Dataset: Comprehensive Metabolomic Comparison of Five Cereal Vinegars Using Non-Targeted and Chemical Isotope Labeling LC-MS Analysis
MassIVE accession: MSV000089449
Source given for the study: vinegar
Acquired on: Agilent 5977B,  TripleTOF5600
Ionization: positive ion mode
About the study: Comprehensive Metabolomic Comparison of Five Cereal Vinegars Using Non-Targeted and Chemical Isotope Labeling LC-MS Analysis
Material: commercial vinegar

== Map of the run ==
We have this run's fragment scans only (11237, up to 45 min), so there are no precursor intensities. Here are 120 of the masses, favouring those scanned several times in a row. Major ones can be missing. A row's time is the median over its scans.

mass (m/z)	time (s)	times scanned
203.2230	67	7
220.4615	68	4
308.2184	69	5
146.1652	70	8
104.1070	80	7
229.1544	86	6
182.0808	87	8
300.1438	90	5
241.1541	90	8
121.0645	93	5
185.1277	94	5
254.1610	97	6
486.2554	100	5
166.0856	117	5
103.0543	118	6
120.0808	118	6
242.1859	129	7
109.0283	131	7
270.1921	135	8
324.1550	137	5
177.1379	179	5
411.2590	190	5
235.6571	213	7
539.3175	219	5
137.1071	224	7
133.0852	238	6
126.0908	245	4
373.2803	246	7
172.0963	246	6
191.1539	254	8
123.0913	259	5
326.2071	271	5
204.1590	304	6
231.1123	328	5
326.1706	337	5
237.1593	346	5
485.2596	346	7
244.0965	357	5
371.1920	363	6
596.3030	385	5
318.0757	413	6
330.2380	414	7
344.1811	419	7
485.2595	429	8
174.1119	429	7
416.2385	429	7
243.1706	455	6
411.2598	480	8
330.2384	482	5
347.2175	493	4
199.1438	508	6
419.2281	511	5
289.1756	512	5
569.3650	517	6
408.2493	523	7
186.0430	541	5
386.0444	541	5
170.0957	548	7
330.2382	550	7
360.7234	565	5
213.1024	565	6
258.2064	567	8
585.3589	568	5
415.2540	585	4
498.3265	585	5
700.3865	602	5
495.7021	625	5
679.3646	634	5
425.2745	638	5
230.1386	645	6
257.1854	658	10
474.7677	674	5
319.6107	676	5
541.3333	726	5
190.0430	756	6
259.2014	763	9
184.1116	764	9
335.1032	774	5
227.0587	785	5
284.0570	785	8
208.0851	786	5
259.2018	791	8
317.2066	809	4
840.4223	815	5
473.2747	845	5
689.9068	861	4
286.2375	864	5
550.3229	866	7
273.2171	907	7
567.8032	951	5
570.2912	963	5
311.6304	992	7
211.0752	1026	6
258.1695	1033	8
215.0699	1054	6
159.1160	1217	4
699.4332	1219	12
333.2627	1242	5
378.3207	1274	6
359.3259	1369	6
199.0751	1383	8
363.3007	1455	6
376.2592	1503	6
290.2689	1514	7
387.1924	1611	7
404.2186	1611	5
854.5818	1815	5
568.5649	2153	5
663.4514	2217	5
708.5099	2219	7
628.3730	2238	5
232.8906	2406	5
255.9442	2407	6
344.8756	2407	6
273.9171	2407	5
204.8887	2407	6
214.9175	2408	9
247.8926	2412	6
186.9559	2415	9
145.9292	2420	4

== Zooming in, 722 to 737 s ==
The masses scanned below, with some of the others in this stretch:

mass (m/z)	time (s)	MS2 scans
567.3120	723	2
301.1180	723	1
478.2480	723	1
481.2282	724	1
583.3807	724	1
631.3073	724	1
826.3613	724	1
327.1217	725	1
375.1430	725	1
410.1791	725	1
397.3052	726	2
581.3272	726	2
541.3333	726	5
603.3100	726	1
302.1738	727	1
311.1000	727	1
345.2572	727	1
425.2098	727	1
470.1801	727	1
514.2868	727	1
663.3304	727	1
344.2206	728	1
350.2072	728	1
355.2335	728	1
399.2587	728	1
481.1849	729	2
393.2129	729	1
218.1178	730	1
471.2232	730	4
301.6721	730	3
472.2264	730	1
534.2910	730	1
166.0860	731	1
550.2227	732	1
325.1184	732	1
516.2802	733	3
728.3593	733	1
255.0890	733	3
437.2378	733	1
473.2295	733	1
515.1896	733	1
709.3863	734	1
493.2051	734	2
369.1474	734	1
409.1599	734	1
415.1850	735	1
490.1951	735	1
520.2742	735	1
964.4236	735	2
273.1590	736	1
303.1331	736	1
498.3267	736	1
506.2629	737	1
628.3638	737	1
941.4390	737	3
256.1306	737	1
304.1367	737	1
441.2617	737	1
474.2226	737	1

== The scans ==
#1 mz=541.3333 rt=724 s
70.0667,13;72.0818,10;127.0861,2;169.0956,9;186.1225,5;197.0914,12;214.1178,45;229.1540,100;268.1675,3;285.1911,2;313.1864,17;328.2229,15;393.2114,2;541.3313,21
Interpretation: C25H45N6O7+; most likely C25H44N6O7 as [M+H]+. No structure assigned. Estimated probability 0.99.
Peak formulas, by exact mass: 72.0818: C4H10N+ | 197.0914: C9H13N2O3+ | 313.1864: C14H25N4O4+ | 328.2229: C16H30N3O4+ | 541.3313: precursor

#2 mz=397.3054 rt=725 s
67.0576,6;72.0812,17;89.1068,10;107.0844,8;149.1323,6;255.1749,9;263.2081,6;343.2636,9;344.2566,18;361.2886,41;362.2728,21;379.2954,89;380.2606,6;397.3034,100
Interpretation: Neutral losses: H2O to 379.2954. Low-mass fragments fit 149.1323 C11H17+, 89.1068 C4H13N2+, 72.0812 C4H10N+. No formula scored well. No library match.

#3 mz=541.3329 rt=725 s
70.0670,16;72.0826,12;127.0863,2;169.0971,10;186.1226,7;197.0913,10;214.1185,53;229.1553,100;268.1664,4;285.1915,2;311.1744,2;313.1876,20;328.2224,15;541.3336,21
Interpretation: C25H45N6O7+; most likely C25H44N6O7 as [M+H]+. No structure assigned. Estimated probability 0.99.
Peak formulas, by exact mass: 169.0971: C8H13N2O2+ | 214.1185: C9H16N3O3+ | 229.1553: C11H21N2O3+ | 268.1664: C13H22N3O3+ | 313.1876: C14H25N4O4+ | 541.3336: precursor

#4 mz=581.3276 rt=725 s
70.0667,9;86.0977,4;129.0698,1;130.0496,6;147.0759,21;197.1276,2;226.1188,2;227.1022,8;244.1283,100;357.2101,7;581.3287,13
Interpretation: C27H45N6O8+; most likely C27H44N6O8 as [M+H]+. No structure assigned. Estimated probability 0.98.
Peak formulas, by exact mass: 86.0977: C5H12N+ | 130.0496: C5H8NO3+ | 147.0759: C5H11N2O3+ | 227.1022: C10H15N2O4+ | 357.2101: C11H29N6O7+ | 581.3287: precursor

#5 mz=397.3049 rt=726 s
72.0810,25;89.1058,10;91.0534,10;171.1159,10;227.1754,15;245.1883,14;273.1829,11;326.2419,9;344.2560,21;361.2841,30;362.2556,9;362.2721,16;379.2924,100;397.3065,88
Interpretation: Best ion formula, uncertain: C22H41N2O4+. This scan alone may not settle the call.

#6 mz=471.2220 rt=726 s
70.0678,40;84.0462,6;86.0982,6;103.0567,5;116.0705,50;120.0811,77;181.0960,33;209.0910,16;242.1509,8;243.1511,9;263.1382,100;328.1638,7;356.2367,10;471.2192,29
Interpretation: C24H31N4O6+; most likely C24H30N4O6 as [M+H]+. No structure assigned. Estimated probability 0.92.
Candidates, with the chance of each: O=C1CCC(C(=O)N2CCCC2C(=O)NC(Cc2ccccc2)C(=O)N2CCCC2C(=O)O)N1 as [M+H]+ (in silico), p=7% | O=C1CCC(C(=O)N2CCCC2C(=O)N2CCCC2C(=O)NC(Cc2ccccc2)C(=O)O)N1 as [M+H]+ (in silico), p=5% | NC(CCC(=O)O)C(=O)N1CCCC1C(=O)NC(Cc1ccccc1)C(=O)N1CCCC1C(=O)O as [M+H-H2O]+ (in silico), p=3% | something else, p=85%
Peak formulas, by exact mass: 116.0705: C5H10NO2+ | 120.0811: C8H10N+ | 209.0910: C10H13N2O3+ | 242.1509: C11H20N3O3+ | 243.1511: C15H19N2O+ | 263.1382: C14H19N2O3+ | 471.2192: precursor

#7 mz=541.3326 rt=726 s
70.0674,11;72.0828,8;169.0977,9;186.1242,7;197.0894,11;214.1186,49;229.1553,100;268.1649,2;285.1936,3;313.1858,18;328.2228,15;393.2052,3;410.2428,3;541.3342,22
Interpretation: C25H45N6O7+; most likely C25H44N6O7 as [M+H]+. No structure assigned. Estimated probability 0.99.
Peak formulas, by exact mass: 169.0977: C8H13N2O2+ | 186.1242: C8H16N3O2+ | 197.0894: C4H13N4O5+ | 214.1186: C9H16N3O3+ | 229.1553: C11H21N2O3+ | 313.1858: C14H25N4O4+ | 328.2228: C16H30N3O4+ | 541.3342: precursor

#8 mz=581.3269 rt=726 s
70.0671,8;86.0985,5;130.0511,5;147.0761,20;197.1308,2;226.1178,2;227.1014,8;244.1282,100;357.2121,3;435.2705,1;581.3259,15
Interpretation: C27H45N6O8+; most likely C27H44N6O8 as [M+H]+. No structure assigned. Estimated probability 0.98. Class: Polypeptides.
Peak formulas, by exact mass: 130.0511: C5H8NO3+ | 147.0761: C5H11N2O3+ | 581.3259: precursor

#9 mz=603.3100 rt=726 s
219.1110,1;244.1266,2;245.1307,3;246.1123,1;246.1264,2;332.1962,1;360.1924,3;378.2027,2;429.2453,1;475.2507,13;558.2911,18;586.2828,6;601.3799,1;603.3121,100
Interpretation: Appears at about the same time as scan 4, and the two masses fit one molecule, C27H44N6O8, as [M+H]+ there and [M+Na]+ here. The ion is then C27H44N6NaO8+.
Peak formulas, by exact mass: 219.1110: C10H16N2NaO2+ | 246.1123: C14H16NO3+ | 246.1264: C16H17NNa+ | 558.2911: C26H41N5NaO7+ (loss of CH3NO) | 586.2828: C27H41N5NaO8+ (loss of NH3) | 603.3121: precursor

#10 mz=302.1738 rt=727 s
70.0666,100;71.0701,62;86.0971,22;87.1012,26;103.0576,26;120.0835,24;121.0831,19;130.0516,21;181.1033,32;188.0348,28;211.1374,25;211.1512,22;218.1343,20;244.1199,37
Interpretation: Low-mass fragments fit 86.0971 C5H12N+. Possible markers: 86.0971 (leucine or isoleucine immonium). No formula scored well. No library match.

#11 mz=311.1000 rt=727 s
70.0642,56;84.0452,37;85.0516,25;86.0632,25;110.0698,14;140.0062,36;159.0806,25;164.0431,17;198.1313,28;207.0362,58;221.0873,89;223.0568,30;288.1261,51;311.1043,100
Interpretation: Low-mass fragments fit 84.0452 C4H6NO+, 70.0642 C4H8N+. Possible markers: 84.0452 (glutamate or glutamine fragment), 70.0642 (proline immonium). No formula scored well. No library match.

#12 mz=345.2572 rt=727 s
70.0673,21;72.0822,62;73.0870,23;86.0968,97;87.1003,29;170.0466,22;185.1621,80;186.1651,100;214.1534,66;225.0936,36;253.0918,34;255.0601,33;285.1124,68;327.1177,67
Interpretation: Best ion formula, uncertain: C17H34N3O4+. What was isolated is the M+1 isotope of that ion.

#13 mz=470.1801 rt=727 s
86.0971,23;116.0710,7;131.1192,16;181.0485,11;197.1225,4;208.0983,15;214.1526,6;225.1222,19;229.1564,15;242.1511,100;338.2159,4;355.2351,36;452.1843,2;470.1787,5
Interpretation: Low-mass fragments fit 131.1192 C6H15N2O+, 116.0710 C5H10NO2+, 86.0971 C5H12N+. Possible markers: 86.0971 (leucine or isoleucine immonium). No formula scored well. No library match.

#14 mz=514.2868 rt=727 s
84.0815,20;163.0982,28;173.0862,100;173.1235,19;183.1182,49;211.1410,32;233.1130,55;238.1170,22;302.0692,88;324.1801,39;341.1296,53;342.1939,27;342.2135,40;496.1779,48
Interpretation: Low-mass fragments fit 84.0815 C5H10N+. Possible markers: 84.0815 (lysine or pipecolate immonium). No formula scored well. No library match.

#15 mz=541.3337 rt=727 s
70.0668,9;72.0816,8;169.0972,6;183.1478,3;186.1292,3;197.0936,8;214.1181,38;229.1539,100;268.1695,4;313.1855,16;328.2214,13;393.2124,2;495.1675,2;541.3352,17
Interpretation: C25H45N6O7+; most likely C25H44N6O7 as [M+H]+. No structure assigned. Estimated probability 0.99.
Peak formulas, by exact mass: 72.0816: C4H10N+ | 169.0972: C8H13N2O2+ | 197.0936: C9H13N2O3+ | 214.1181: C9H16N3O3+ | 268.1695: C18H22NO+ | 541.3352: precursor

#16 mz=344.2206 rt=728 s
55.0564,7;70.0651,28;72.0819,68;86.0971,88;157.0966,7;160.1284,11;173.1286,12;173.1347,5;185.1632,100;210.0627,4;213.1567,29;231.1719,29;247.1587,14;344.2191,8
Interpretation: Low-mass fragments fit 86.0971 C5H12N+, 72.0819 C4H10N+, 70.0651 C4H8N+. Possible markers: 86.0971 (leucine or isoleucine immonium), 70.0651 (proline immonium). No formula scored well. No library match.

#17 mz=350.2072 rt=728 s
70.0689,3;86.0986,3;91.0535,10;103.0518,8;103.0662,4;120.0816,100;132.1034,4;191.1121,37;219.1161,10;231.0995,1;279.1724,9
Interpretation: Best ion formula, uncertain: C18H28N3O4+. This spectrum alone may not be enough to confirm it. Estimated probability 0.74.
Peak formulas, by exact mass: 91.0535: C7H7+ | 120.0816: C8H10N+ | 219.1161: C17H15+ | 279.1724: C15H23N2O3+ (loss of C3H5NO)

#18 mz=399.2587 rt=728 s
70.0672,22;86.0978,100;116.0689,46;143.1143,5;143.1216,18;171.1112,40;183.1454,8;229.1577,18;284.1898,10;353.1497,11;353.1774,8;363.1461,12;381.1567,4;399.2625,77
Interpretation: Best ion formula, uncertain: C19H35N4O5+. This spectrum alone may not be enough to confirm it.

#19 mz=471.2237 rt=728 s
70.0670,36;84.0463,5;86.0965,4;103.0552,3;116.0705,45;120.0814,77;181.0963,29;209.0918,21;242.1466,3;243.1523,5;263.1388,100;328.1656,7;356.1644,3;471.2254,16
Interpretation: C24H31N4O6+; most likely C24H30N4O6 as [M+H]+. No structure assigned. Estimated probability 0.94. Class: Polypeptides.
Candidates, with the chance of each: O=C1CCC(C(=O)N2CCCC2C(=O)NC(Cc2ccccc2)C(=O)N2CCCC2C(=O)O)N1 as [M+H]+ (in silico), p=7% | O=C1CCC(C(=O)N2CCCC2C(=O)N2CCCC2C(=O)NC(Cc2ccccc2)C(=O)O)N1 as [M+H]+ (in silico), p=5% | NC(CCC(=O)O)C(=O)N1CCCC1C(=O)NC(Cc1ccccc1)C(=O)N1CCCC1C(=O)O as [M+H-H2O]+ (in silico), p=3% | something else, p=85%
Peak formulas, by exact mass: 116.0705: C5H10NO2+ | 120.0814: C8H10N+ | 181.0963: C9H13N2O2+ | 209.0918: C10H13N2O3+ | 263.1388: C14H19N2O3+ | 328.1656: C18H22N3O3+ | 471.2254: precursor

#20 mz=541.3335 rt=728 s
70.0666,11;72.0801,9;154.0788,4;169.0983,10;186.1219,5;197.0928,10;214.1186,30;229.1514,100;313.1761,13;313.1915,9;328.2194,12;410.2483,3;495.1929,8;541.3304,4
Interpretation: C25H45N6O7+; most likely C25H44N6O7 as [M+H]+. No structure assigned.

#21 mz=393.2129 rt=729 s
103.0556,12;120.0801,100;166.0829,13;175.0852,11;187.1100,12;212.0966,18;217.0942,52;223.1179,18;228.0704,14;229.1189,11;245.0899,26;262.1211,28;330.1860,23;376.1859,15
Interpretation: C19H29N4O5+; most likely C19H28N4O5 as [M+H]+. No structure assigned. Estimated probability 0.82.
Candidates for C19H28N4O5 [M+H]+, with the chance of each: Phe-Asn-Ile, CCC(C)C(NC(=O)C(CC(N)=O)NC(=O)C(N)Cc1ccccc1)C(=O)O, p=20% | Phe-Asn-Leu, CC(C)CC(NC(=O)C(CC(N)=O)NC(=O)C(N)Cc1ccccc1)C(=O)O, p=9% | Asn-Phe-Leu, CC(C)CC(NC(=O)C(Cc1ccccc1)NC(=O)C(N)CC(N)=O)C(=O)O, p=5% | something else, p=66%
Peak formulas, by exact mass: 120.0801: C8H10N+ | 166.0829: C4H12N3O4+ | 187.1100: C11H13N3+• | 217.0942: C7H13N4O4+ | 223.1179: C10H15N4O2+ | 229.1189: C10H17N2O4+ | 245.0899: C8H13N4O5+ | 376.1859: C19H26N3O5+ (loss of NH3)

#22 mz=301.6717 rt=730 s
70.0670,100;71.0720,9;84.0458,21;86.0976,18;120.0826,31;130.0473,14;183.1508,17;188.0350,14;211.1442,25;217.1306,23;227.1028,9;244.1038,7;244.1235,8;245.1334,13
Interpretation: Low-mass fragments fit 86.0976 C5H12N+. Possible markers: 86.0976 (leucine or isoleucine immonium). No formula scored well. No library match.

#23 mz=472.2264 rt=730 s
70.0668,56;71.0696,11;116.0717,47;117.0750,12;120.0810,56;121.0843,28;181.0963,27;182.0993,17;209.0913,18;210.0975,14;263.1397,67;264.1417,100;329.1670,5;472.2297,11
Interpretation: C24H31N4O6+; most likely C24H30N4O6 as [M+H]+. No structure assigned. What was isolated is the M+1 isotope of that ion. Estimated probability 0.82.

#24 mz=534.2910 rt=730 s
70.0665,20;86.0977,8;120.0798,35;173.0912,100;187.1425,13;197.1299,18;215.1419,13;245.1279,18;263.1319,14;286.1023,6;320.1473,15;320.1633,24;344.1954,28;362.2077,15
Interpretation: C26H40N5O7+; most likely C26H39N5O7 as [M+H]+. No structure assigned. Estimated probability 0.90.
Candidates for C26H39N5O7 [M+H]+, with the chance of each: CC(C)CC(N)C(=O)NC(C(=O)NC(Cc1ccccc1)C(=O)N1CCCC1C(=O)NCC(=O)O)C(C)O, p=16% | something else, p=84%
Peak formulas, by exact mass: 86.0977: C5H12N+ | 197.1299: C10H17N2O2+ | 215.1419: C13H17N3+• | 245.1279: C14H17N2O2+ | 263.1319: C18H17NO+• | 286.1023: C11H16N3O6+ | 320.1473: C12H22N3O7+ | 362.2077: C19H28N3O4+

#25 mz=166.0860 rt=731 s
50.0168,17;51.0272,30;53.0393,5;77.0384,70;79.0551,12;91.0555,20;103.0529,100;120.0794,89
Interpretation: Best ion formula, uncertain: C9H12NO2+. This scan alone may not settle the call.

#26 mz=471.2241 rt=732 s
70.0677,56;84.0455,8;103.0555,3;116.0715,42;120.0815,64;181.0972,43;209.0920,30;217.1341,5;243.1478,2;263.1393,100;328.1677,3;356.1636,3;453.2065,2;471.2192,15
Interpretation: C24H31N4O6+; most likely C24H30N4O6 as [M+H]+. No structure assigned. Estimated probability 0.95.
Candidates, with the chance of each: O=C1CCC(C(=O)N2CCCC2C(=O)NC(Cc2ccccc2)C(=O)N2CCCC2C(=O)O)N1 as [M+H]+ (in silico), p=7% | O=C1CCC(C(=O)N2CCCC2C(=O)N2CCCC2C(=O)NC(Cc2ccccc2)C(=O)O)N1 as [M+H]+ (in silico), p=5% | NC(CCC(=O)O)C(=O)N1CCCC1C(=O)NC(Cc1ccccc1)C(=O)N1CCCC1C(=O)O as [M+H-H2O]+ (in silico), p=3% | something else, p=85%
Peak formulas, by exact mass: 84.0455: C4H6NO+ | 116.0715: C5H10NO2+ | 120.0815: C8H10N+ | 181.0972: C9H13N2O2+ | 209.0920: C10H13N2O3+ | 217.1341: C13H17N2O+ | 263.1393: C14H19N2O3+ | 471.2192: precursor

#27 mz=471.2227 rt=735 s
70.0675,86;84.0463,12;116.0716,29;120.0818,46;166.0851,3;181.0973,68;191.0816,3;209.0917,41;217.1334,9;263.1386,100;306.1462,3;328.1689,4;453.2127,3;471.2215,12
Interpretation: C24H31N4O6+; most likely C24H30N4O6 as [M+H]+. No structure assigned. Estimated probability 0.94. Class: Polypeptides.
Candidates, with the chance of each: O=C1CCC(C(=O)N2CCCC2C(=O)NC(Cc2ccccc2)C(=O)N2CCCC2C(=O)O)N1 as [M+H]+ (in silico), p=7% | O=C1CCC(C(=O)N2CCCC2C(=O)N2CCCC2C(=O)NC(Cc2ccccc2)C(=O)O)N1 as [M+H]+ (in silico), p=5% | NC(CCC(=O)O)C(=O)N1CCCC1C(=O)NC(Cc1ccccc1)C(=O)N1CCCC1C(=O)O as [M+H-H2O]+ (in silico), p=3% | something else, p=85%
Peak formulas, by exact mass: 116.0716: C5H10NO2+ | 120.0818: C8H10N+ | 181.0973: C9H13N2O2+ | 209.0917: C10H13N2O3+ | 217.1334: C13H17N2O+ | 263.1386: C14H19N2O3+ | 471.2215: precursor

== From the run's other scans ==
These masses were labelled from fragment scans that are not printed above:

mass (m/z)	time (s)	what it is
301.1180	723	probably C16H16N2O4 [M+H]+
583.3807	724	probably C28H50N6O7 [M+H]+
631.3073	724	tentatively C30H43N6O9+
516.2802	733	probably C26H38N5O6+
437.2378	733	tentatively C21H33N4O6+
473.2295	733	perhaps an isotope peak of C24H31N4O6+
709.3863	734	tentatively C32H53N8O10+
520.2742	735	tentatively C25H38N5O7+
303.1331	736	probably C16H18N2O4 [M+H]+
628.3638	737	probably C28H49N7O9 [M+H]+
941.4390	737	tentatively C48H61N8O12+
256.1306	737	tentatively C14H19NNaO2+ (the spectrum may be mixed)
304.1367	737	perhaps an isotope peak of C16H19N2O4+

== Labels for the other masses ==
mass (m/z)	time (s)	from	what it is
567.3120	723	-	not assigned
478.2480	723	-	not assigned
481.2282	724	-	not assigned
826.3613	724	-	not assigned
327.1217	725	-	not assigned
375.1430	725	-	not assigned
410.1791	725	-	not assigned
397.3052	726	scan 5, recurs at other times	tentatively C22H41N2O4+ (perhaps background, or a peak's tail)
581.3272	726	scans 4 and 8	probably C27H44N6O8 [M+H]+
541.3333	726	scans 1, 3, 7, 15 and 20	probably C25H44N6O7 [M+H]+
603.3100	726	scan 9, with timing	probably [M+Na]+ of the molecule that gives 581.3272 (C27H44N6O8)
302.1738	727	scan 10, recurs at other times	not assigned (perhaps background, or a peak's tail)
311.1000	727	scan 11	not assigned
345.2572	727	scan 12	perhaps an isotope peak of C17H34N3O4+
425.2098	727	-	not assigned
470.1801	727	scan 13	not assigned
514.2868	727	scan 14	not assigned
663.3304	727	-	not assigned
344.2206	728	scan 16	not assigned
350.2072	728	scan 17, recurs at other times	tentatively C18H28N3O4+ (perhaps background, or a peak's tail)
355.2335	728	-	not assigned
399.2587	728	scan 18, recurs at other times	tentatively C19H35N4O5+ (perhaps background, or a peak's tail)
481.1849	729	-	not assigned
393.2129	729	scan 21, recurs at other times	probably C19H28N4O5 [M+H]+ (perhaps background, or a peak's tail)
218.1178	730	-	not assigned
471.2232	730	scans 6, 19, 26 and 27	probably C24H30N4O6 [M+H]+
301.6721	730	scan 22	not assigned
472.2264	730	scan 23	perhaps an isotope peak of C24H31N4O6+
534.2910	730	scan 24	probably C26H39N5O7 [M+H]+
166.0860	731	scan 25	tentatively C9H12NO2+
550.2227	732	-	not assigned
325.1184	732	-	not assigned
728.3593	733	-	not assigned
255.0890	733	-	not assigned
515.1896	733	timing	probably [M+2Na-H]+ of the molecule that gives 471.2232 (C24H30N4O6)
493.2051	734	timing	probably [M+Na]+ of the molecule that gives 471.2232 (C24H30N4O6)
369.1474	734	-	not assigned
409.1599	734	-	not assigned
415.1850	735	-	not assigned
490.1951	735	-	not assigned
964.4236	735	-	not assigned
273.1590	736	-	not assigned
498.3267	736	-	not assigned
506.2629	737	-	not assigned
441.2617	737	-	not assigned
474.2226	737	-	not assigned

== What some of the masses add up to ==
- At 726 s, 2 masses probably come from one molecule, C27H44N6O8: 581.3272 [M+H]+ and 603.3100 [M+Na]+.
- At 730 s, 3 masses probably come from one molecule, C24H30N4O6: 471.2232 [M+H]+, 493.2051 [M+Na]+ and 515.1896 [M+2Na-H]+.